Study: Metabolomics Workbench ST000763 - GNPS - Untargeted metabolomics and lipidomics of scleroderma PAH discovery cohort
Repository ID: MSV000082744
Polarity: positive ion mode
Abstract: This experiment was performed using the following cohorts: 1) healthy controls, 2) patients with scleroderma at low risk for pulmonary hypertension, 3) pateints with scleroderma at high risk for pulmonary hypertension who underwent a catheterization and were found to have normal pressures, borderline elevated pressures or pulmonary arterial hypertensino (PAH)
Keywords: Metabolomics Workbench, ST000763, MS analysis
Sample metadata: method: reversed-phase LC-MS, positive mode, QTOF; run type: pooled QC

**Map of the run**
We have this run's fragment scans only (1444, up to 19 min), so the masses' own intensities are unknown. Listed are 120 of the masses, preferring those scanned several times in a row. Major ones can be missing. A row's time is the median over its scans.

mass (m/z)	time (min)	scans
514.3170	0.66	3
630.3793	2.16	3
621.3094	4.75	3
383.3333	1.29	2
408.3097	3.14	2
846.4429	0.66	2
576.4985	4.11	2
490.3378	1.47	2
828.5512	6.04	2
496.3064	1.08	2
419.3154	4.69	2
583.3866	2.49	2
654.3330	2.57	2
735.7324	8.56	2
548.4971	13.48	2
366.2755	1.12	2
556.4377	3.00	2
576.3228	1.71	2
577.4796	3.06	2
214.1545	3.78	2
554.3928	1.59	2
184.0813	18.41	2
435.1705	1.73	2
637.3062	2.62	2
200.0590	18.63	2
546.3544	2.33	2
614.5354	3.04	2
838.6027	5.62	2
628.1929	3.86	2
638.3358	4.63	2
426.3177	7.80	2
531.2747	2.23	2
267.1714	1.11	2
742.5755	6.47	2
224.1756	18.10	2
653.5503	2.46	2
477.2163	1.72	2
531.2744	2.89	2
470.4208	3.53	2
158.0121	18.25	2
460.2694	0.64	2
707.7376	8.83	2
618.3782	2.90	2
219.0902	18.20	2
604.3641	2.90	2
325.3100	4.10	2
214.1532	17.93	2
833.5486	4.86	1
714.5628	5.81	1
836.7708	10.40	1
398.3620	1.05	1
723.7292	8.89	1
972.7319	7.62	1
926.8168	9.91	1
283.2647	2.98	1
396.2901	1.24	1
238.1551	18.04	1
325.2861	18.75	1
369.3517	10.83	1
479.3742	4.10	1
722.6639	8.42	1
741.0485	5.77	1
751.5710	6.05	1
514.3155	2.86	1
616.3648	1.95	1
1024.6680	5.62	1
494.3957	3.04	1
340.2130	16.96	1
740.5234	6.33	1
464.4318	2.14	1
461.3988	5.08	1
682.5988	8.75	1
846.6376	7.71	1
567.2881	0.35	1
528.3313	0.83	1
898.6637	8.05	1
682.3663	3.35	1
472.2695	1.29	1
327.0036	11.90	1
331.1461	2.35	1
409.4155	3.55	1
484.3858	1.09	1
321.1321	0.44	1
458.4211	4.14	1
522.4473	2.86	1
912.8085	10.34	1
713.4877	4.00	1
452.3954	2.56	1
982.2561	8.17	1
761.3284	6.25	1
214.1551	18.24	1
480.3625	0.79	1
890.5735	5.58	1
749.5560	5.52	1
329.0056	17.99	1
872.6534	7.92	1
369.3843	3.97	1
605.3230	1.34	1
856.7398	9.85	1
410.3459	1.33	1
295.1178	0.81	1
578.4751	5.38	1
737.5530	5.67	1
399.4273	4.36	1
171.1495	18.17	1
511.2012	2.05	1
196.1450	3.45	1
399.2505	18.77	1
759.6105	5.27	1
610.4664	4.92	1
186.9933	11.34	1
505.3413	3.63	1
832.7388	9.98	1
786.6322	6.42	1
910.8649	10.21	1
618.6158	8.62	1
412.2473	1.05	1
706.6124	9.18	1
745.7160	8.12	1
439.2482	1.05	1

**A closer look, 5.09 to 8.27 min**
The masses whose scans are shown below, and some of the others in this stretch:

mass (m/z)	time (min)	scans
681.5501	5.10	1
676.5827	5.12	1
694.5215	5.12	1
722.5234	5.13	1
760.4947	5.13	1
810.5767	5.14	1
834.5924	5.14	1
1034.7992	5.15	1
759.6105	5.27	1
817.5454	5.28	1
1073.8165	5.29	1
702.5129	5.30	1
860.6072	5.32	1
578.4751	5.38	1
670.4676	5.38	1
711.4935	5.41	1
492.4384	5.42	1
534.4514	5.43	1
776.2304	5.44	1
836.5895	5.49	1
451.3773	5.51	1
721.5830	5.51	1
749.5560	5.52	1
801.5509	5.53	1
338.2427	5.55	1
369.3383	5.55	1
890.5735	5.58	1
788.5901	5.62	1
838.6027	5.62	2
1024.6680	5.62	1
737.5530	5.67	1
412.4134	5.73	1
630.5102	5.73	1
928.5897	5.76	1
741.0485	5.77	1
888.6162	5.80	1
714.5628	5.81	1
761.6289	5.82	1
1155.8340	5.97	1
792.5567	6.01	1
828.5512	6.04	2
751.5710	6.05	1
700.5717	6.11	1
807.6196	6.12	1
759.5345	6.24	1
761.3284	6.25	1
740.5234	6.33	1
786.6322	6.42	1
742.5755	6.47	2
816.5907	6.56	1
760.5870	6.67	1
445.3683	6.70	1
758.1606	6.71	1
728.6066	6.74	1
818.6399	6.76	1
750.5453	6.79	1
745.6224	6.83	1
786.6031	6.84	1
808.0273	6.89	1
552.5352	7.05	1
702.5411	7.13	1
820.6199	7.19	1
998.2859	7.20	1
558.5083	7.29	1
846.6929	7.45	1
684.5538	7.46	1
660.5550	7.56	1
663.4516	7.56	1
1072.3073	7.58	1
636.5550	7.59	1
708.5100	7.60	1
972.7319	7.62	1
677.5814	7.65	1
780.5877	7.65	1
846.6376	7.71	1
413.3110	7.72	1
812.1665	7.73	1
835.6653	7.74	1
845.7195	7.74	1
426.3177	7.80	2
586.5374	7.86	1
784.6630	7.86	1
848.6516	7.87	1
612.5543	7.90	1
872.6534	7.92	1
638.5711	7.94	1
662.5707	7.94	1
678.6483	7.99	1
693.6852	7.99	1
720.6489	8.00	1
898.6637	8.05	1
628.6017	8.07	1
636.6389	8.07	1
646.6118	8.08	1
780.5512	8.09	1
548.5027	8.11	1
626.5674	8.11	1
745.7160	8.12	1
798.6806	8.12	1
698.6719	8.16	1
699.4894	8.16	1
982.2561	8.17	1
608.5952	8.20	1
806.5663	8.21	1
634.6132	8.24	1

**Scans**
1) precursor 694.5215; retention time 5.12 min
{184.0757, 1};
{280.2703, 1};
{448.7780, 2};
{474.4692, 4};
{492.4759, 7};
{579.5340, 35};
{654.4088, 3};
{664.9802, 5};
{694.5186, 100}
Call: Ranked ion formulas (unconfirmed): C38H73NNaO8+ 0.13.

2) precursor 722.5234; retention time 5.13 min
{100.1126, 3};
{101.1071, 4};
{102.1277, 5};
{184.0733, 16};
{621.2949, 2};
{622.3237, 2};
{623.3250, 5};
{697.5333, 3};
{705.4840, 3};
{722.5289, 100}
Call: Low-mass fragments fit 102.1277 C6H16N+, 101.1071 C5H13N2+, 100.1126 C6H14N+.

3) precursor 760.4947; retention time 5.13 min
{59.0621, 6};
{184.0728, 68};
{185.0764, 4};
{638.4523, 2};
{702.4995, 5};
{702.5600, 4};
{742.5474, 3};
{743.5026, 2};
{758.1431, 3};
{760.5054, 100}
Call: Precursor ion composition C43H71NO8P+; no structure assigned.
Peak assignments:
- 184.0728: C5H15NO4P+

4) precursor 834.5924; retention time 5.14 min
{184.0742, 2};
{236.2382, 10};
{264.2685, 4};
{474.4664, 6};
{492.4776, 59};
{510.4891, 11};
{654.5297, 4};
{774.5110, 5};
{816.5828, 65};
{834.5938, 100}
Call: Tentatively the lipid Hex2Cer 32:1;O2 (C44H83NO13, [M+H]+).
Peak assignments:
- 236.2382: C16H30N+
- 264.2685: C18H34N+
- 474.4664: C32H60NO+
- 492.4776: C32H62NO2+
- 510.4891: C32H64NO3+
- 654.5297: C38H72NO7+
- 816.5828: C44H82NO12+ (loss of H2O)
- 834.5938: C44H84NO13+ precursor

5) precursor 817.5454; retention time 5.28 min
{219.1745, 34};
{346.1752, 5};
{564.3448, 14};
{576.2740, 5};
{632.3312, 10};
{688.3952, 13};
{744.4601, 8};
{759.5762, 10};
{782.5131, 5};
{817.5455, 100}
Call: Likely formula C48H69N3O7 ([M+NH4]+, ion C48H73N4O7+).
Ranked candidates for C48H69N3O7 [M+NH4]+:
- CC(C)(C)c1cc(Cn2c(=O)n(Cc3cc(C(C)(C)C)c(O)c(C(C)(C)C)c3)c(=O)n(C(O)c3cc(C(C)(C)C)c(O)c(C(C)(C)C)c3)c2=O)cc(C(C)(C)C)c1O (in silico): 12%
- CC(C)(C)c1cc(Cn2c(=O)n(Cc3cc(C(C)(C)C)c(O)c(C(C)(C)C)c3)c(=O)n(Cc3cc(C(C)(C)C)c(O)c(C(C)(C)CO)c3)c2=O)cc(C(C)(C)C)c1O (in silico): 4%
- other: 84%
Peak assignments:
- 219.1745: C15H23O+
- 346.1752: C18H24N3O4+
- 564.3448: C33H46N3O5+
- 576.2740: C32H38N3O7+
- 632.3312: C36H46N3O7+
- 688.3952: C40H54N3O7+
- 744.4601: C44H62N3O7+ (loss of C4H11N)
- 782.5131: C48H68N3O6+ (loss of H2O + NH3)
- 817.5455: C48H73N4O7+ precursor

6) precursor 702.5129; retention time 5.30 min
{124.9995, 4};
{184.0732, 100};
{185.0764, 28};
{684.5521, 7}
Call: Tentatively the lipid PC 30:2 (C38H72NO8P, [M+H]+). This scan alone may not settle the call.
Peak assignments:
- 184.0732: C5H15NO4P+

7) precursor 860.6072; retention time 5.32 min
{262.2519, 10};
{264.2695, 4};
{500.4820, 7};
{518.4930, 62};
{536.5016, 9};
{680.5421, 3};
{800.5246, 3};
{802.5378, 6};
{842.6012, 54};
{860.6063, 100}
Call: Tentatively the lipid Hex2Cer 34:2;O2 (C46H85NO13, [M+H]+).
Peak assignments:
- 262.2519: C18H32N+
- 264.2695: C18H34N+
- 500.4820: C34H62NO+
- 518.4930: C34H64NO2+
- 536.5016: C34H66NO3+
- 680.5421: C40H74NO7+
- 802.5378: C42H76NO13+ (loss of C4H10)
- 842.6012: C46H84NO12+ (loss of H2O)
- 860.6063: C46H86NO13+ precursor

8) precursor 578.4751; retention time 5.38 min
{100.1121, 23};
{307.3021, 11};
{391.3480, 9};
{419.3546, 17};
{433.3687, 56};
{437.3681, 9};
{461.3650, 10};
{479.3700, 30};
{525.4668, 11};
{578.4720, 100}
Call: Low-mass fragments fit 100.1121 C6H14N+.

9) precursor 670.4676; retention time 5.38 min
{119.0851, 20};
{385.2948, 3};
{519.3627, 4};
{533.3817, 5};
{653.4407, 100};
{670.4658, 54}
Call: Likely formula C40H60O7 ([M+NH4]+, ion C40H64NO7+).
Peak assignments:
- 119.0851: C9H11+
- 533.3817: C32H53O6+
- 653.4407: C40H61O7+ (loss of NH3)
- 670.4658: C40H64NO7+ precursor

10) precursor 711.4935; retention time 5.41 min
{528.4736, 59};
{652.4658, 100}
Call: Best ion formula, uncertain: C42H67N2O7+. Another ion of the same compound would help confirm this.

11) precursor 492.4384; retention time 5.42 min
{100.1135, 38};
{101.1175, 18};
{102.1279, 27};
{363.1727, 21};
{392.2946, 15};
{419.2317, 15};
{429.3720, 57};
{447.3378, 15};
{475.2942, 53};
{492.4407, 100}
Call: Best ion formula, uncertain: C31H58NO3+. This scan alone may not settle the call.

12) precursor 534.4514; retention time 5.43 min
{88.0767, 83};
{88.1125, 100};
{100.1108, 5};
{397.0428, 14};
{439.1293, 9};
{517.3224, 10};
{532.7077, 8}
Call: Best ion formula, uncertain: C33H60NO4+. This scan alone may not settle the call.
Peak assignments:
- 88.0767: C4H10NO+
- 88.1125: C5H14N+

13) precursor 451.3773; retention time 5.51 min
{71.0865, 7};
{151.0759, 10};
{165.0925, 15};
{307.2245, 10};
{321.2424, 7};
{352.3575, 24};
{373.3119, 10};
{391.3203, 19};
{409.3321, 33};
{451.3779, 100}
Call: Mass differences fit C3H6 to 409.3321. Low-mass fragments fit 165.0925 C10H13O2+, 71.0865 C5H11+.

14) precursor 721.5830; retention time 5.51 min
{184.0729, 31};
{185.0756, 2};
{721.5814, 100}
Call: Likely formula C39H81N2O7P ([M+H]+, ion C39H82N2O7P+).
Peak assignments:
- 184.0729: C5H15NO4P+
- 721.5814: C39H82N2O7P+ precursor

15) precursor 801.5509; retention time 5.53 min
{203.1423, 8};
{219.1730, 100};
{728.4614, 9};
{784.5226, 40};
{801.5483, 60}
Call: Tentatively Irganox 3114, CC(C)(C)c1cc(Cn2c(=O)n(Cc3cc(C(C)(C)C)c(O)c(C(C)(C)C)c3)c(=O)n(Cc3cc(C(C)(C)C)c(O)c(C(C)(C)C)c3)c2=O)cc(C(C)(C)C)c1O (C48H69N3O6, [M+NH4]+).
Ranked candidates for C48H69N3O6 [M+NH4]+:
- Irganox 3114, CC(C)(C)c1cc(Cn2c(=O)n(Cc3cc(C(C)(C)C)c(O)c(C(C)(C)C)c3)c(=O)n(Cc3cc(C(C)(C)C)c(O)c(C(C)(C)C)c3)c2=O)cc(C(C)(C)C)c1O: 66%
- other: 34%
Peak assignments:
- 203.1423: C14H19O+
- 728.4614: C44H62N3O6+ (loss of C4H11N)
- 784.5226: C48H70N3O6+ (loss of NH3)
- 801.5483: C48H73N4O6+ precursor

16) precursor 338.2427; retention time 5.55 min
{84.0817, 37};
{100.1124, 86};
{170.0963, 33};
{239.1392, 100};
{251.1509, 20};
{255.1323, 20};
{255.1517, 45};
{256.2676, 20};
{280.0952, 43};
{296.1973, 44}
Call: Mass differences fit C3H6 to 296.1973. Low-mass fragments fit 100.1124 C6H14N+, 84.0817 C5H10N+. Often a marker: 84.0817 (lysine or pipecolate immonium); isomers are possible.

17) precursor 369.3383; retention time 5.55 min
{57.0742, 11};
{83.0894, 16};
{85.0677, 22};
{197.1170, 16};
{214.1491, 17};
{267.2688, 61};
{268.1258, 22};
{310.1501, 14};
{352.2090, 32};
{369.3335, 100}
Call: Best ion formula, uncertain: C23H45O3+. This scan alone may not settle the call.

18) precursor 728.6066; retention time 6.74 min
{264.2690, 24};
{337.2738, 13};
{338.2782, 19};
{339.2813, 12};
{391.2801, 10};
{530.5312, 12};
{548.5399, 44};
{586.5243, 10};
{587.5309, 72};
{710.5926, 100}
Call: Likely formula C42H81NO8 ([M+H]+, ion C42H82NO8+).
Peak assignments:
- 264.2690: C18H34N+
- 337.2738: C21H37O3+
- 530.5312: C36H68NO+
- 548.5399: C36H70NO2+
- 710.5926: C42H80NO7+ (loss of H2O)

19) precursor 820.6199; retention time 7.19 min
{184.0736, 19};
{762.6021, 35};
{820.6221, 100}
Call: Level 3: PC O-40:6 | C48H86NO7P | [M+H]+. Only the total of carbons and double bonds is known.
Peak assignments:
- 184.0736: C5H15NO4P+
- 820.6221: C48H87NO7P+ precursor

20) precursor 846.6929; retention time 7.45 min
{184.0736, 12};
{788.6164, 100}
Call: Tentatively the lipid PC 40:0 (C48H96NO8P, [M+H]+).
Peak assignments:
- 184.0736: C5H15NO4P+
- 788.6164: C44H87NO8P+ (loss of C4H10)

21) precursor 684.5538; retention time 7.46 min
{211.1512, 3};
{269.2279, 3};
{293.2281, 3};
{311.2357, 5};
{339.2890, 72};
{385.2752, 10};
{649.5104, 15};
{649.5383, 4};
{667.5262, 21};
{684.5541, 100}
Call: Composition C43H74NO5+; not identified further.
Peak assignments:
- 293.2281: C22H29+
- 311.2357: C22H31O+
- 339.2890: C21H39O3+
- 385.2752: C25H37O3+
- 667.5262: C43H71O5+ (loss of NH3)
- 684.5541: C43H74NO5+ precursor

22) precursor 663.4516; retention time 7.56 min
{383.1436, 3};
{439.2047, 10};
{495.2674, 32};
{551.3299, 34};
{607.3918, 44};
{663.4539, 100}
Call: [M+H]+, C42H63O4P, CC(C)(C)c1ccc(OP(=O)(Oc2ccc(C(C)(C)C)cc2C(C)(C)C)Oc2ccc(C(C)(C)C)cc2C(C)(C)C)c(C(C)(C)C)c1, Tris(2,4-di-tert-butylphenyl)phosphate [level 2].
Peak assignments:
- 383.1436: C22H24O4P+
- 439.2047: C26H32O4P+
- 495.2674: C30H40O4P+
- 551.3299: C34H48O4P+
- 607.3918: C38H56O4P+ (loss of C4H8)
- 663.4539: C42H64O4P+ precursor

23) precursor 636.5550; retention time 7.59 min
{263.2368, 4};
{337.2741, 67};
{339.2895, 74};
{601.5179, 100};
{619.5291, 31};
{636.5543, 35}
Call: [M+NH4]+ of DG 18:1_18:2, C39H70O5 (rule-based lipid annotation).
Peak assignments:
- 337.2741: C21H37O3+
- 339.2895: C21H39O3+
- 601.5179: C39H69O4+ (loss of H2O + NH3)
- 619.5291: C39H71O5+ (loss of NH3)
- 636.5543: C39H74NO5+ precursor

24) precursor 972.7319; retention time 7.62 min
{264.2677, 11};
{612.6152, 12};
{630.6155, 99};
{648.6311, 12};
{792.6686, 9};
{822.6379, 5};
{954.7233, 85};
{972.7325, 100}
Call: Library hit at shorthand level: Hex2Cer 18:1;O2/24:1 | C54H101NO13 | [M+H]+.
Peak assignments:
- 264.2677: C18H34N+
- 630.6155: C42H80NO2+
- 954.7233: C54H100NO12+ (loss of H2O)
- 972.7325: C54H102NO13+ precursor

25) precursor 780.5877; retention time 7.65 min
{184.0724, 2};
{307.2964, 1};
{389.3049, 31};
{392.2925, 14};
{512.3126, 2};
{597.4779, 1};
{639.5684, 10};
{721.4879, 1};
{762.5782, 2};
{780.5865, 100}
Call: Composition C45H83NO7P+; not identified further.
Peak assignments:
- 184.0724: C5H15NO4P+
- 389.3049: C25H41O3+
- 512.3126: C27H47NO6P+
- 639.5684: C43H75O3+
- 762.5782: C45H81NO6P+ (loss of H2O)
- 780.5865: C45H83NO7P+ precursor

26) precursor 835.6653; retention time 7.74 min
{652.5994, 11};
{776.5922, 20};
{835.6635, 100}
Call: Lipid SM 42:2;O2 (C47H93N2O6P, [M+Na]+); chains and positions are not fixed.
Peak assignments:
- 776.5922: C44H84NNaO6P+ (loss of C3H9N)
- 835.6635: C47H93N2NaO6P+ precursor

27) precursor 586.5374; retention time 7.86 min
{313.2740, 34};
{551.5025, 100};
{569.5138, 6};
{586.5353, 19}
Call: [M+NH4]+ of DG 16:0_16:0, C35H68O5 (rule-based lipid annotation).
Peak assignments:
- 313.2740: C19H37O3+
- 551.5025: C35H67O4+ (loss of H2O + NH3)
- 569.5138: C35H69O5+ (loss of NH3)
- 586.5353: C35H72NO5+ precursor

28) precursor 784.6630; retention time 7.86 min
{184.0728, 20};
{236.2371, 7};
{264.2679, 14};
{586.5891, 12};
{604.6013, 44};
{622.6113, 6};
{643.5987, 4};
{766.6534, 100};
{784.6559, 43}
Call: Likely formula C46H89NO8 ([M+H]+, ion C46H90NO8+). Likely class: Sphingolipids.
Peak assignments:
- 236.2371: C16H30N+
- 264.2679: C18H34N+
- 586.5891: C40H76NO+
- 604.6013: C40H78NO2+
- 622.6113: C40H80NO3+
- 766.6534: C46H88NO7+ (loss of H2O)

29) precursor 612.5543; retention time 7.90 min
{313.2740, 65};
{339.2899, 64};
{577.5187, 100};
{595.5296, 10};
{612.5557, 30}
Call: [M+NH4]+ of DG 16:0_18:1, C37H70O5 (rule-based lipid annotation).
Peak assignments:
- 313.2740: C19H37O3+
- 339.2899: C21H39O3+
- 577.5187: C37H69O4+ (loss of H2O + NH3)
- 595.5296: C37H71O5+ (loss of NH3)
- 612.5557: C37H74NO5+ precursor

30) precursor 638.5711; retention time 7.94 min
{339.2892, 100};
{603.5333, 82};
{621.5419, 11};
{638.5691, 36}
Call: Fragments are those of a diacylglycerol. Mass fits DG 18:1_18:1, C39H72O5, as [M+NH4]+. Double-bond positions are not determined.
Peak assignments:
- 339.2892: C21H39O3+
- 603.5333: C39H71O4+ (loss of H2O + NH3)
- 621.5419: C39H73O5+ (loss of NH3)
- 638.5691: C39H76NO5+ precursor

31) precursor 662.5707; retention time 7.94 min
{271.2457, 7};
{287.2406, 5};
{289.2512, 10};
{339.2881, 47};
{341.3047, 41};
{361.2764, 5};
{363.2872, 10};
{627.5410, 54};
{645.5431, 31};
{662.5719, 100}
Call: Level 3: DG 38:4 | C41H72O5 | [M+NH4]+.
Peak assignments:
- 289.2512: C20H33O+
- 339.2881: C21H39O3+
- 341.3047: C21H41O3+
- 363.2872: C23H39O3+
- 645.5431: C41H73O5+ (loss of NH3)
- 662.5719: C41H76NO5+ precursor

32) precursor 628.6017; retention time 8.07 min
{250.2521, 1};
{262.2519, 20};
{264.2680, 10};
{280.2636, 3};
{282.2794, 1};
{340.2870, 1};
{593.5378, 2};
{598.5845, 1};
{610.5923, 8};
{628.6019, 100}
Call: Composition C42H78NO2+; not identified further.
Peak assignments:
- 250.2521: C17H32N+
- 262.2519: C18H32N+
- 264.2680: C18H34N+
- 280.2636: C18H34NO+
- 282.2794: C18H36NO+
- 610.5923: C42H76NO+ (loss of H2O)
- 628.6019: C42H78NO2+ precursor

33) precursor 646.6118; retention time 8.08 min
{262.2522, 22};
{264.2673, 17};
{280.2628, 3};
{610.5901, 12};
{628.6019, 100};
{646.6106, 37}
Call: Composition C42H80NO3+; not identified further.
Peak assignments:
- 262.2522: C18H32N+
- 264.2673: C18H34N+
- 610.5901: C42H76NO+ (loss of 2 H2O)
- 628.6019: C42H78NO2+ (loss of H2O)
- 646.6106: C42H80NO3+ precursor

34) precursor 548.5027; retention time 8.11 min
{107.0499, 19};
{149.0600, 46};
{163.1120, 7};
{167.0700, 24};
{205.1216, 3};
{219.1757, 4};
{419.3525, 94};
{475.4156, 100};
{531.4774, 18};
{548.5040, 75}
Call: Composition C35H66NO3+; not identified further.
Peak assignments:
- 107.0499: C7H7O+
- 149.0600: C9H9O2+
- 163.1120: C11H15O+
- 167.0700: C9H11O3+
- 419.3525: C27H47O3+
- 475.4156: C31H55O3+ (loss of C4H11N)
- 531.4774: C35H63O3+ (loss of NH3)
- 548.5040: C35H66NO3+ precursor

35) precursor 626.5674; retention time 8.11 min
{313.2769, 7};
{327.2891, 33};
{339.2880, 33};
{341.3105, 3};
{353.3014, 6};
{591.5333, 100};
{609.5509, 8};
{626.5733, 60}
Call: Likely formula C38H72O5 ([M+NH4]+, ion C38H76NO5+). Likely class: Glycerolipids.
Peak assignments:
- 327.2891: C20H39O3+
- 339.2880: C21H39O3+
- 591.5333: C38H71O4+ (loss of H2O + NH3)
- 626.5733: C38H76NO5+ precursor

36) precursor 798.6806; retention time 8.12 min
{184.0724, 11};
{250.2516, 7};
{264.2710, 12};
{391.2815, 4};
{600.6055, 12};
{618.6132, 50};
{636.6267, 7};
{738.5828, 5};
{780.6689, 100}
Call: Likely formula C47H91NO8 ([M+H]+, ion C47H92NO8+). Likely class: Sphingolipids.
Peak assignments:
- 250.2516: C17H32N+
- 600.6055: C41H78NO+
- 636.6267: C41H82NO3+
- 780.6689: C47H90NO7+ (loss of H2O)

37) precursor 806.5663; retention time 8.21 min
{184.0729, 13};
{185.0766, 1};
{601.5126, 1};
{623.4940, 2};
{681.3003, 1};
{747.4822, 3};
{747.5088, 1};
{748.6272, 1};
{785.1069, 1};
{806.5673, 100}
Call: Level 3: PC 38:6 | C46H80NO8P | [M+H]+. Only the total of carbons and double bonds is known.
Peak assignments:
- 184.0729: C5H15NO4P+
- 806.5673: C46H81NO8P+ precursor

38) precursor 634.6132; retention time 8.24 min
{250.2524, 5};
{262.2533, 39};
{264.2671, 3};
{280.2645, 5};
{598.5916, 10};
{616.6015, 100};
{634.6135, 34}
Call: Composition C41H80NO3+; not identified further.
Peak assignments:
- 250.2524: C17H32N+
- 262.2533: C18H32N+
- 280.2645: C18H34NO+
- 598.5916: C41H76NO+ (loss of 2 H2O)
- 616.6015: C41H78NO2+ (loss of H2O)
- 634.6135: C41H80NO3+ precursor

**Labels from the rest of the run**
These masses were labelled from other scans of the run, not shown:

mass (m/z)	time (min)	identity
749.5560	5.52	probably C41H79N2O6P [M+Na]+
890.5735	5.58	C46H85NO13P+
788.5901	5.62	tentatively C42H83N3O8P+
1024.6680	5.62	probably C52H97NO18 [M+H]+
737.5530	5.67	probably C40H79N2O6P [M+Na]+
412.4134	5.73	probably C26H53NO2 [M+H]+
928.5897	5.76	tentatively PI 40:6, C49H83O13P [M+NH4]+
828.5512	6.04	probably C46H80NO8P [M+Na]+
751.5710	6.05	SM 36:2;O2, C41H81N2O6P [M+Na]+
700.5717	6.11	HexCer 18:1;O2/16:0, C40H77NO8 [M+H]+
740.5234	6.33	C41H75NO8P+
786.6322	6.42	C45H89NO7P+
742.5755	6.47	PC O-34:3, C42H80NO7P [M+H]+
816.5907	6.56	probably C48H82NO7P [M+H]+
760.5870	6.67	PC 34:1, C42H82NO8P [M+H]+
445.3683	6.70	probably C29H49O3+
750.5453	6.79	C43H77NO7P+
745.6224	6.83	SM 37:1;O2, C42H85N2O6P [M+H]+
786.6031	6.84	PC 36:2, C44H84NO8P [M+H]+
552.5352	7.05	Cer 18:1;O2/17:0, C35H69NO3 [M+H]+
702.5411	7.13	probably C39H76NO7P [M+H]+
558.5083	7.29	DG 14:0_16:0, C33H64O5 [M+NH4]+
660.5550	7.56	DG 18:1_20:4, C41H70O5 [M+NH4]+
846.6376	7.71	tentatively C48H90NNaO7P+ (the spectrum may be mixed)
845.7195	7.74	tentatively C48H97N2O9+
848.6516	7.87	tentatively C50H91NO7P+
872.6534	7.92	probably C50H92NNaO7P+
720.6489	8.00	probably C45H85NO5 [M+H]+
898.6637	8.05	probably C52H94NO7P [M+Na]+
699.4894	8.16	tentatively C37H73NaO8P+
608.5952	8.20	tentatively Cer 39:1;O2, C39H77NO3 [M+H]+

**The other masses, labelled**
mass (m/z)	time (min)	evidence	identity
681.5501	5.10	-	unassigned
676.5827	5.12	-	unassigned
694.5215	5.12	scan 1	unassigned
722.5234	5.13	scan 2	unassigned
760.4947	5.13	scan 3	C43H71NO8P+
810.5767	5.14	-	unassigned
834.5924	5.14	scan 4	tentatively Hex2Cer 32:1;O2, C44H83NO13 [M+H]+
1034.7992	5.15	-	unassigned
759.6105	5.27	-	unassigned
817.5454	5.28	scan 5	probably C48H69N3O7 [M+NH4]+
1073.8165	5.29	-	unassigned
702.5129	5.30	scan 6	tentatively PC 30:2, C38H72NO8P [M+H]+
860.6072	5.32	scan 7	tentatively Hex2Cer 34:2;O2, C46H85NO13 [M+H]+
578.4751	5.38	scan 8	unassigned
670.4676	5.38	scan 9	probably C40H60O7 [M+NH4]+
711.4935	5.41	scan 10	tentatively C42H67N2O7+
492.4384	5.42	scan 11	tentatively C31H58NO3+
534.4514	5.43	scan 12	tentatively C33H60NO4+
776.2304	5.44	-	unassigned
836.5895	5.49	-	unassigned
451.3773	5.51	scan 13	unassigned
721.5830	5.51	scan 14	probably C39H81N2O7P [M+H]+
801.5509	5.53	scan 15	tentatively Irganox 3114, C48H69N3O6 [M+NH4]+, usually a lab contaminant
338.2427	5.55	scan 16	unassigned
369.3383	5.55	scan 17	tentatively C23H45O3+
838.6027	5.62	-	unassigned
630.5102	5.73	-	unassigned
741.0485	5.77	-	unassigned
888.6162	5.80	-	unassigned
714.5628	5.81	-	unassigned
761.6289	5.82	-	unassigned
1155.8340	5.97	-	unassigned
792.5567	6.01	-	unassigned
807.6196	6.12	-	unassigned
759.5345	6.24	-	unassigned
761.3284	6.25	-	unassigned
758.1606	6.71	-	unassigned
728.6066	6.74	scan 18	probably C42H81NO8 [M+H]+
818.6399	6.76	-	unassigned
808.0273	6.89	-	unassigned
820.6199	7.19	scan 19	PC O-40:6, C48H86NO7P [M+H]+
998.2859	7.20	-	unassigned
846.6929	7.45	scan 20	tentatively PC 40:0, C48H96NO8P [M+H]+
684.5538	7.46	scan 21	C43H74NO5+
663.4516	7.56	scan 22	putatively Tris(2,4-di-tert-butylphenyl)phosphate, C42H63O4P [M+H]+, usually a lab contaminant
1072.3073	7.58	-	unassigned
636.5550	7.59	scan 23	DG 18:1_18:2, C39H70O5 [M+NH4]+
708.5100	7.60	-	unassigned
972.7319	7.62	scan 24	putatively Hex2Cer 18:1;O2/24:1, C54H101NO13 [M+H]+
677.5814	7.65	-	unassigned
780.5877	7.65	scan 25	C45H83NO7P+
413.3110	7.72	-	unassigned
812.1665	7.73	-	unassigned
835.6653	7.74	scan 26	SM 42:2;O2, C47H93N2O6P [M+Na]+
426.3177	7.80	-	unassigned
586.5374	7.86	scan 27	DG 16:0_16:0, C35H68O5 [M+NH4]+
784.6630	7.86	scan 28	probably C46H89NO8 [M+H]+
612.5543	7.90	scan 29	DG 16:0_18:1, C37H70O5 [M+NH4]+
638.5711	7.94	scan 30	DG 18:1_18:1, C39H72O5 [M+NH4]+
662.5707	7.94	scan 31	DG 38:4, C41H72O5 [M+NH4]+
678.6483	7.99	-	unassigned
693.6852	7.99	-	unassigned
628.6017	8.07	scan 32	C42H78NO2+
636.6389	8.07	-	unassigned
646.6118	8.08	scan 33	C42H80NO3+
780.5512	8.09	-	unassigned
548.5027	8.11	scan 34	C35H66NO3+
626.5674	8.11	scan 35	probably C38H72O5 [M+NH4]+
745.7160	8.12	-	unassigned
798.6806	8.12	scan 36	probably C47H91NO8 [M+H]+
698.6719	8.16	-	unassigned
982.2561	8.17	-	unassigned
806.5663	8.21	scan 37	PC 38:6, C46H80NO8P [M+H]+
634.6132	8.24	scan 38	C41H80NO3+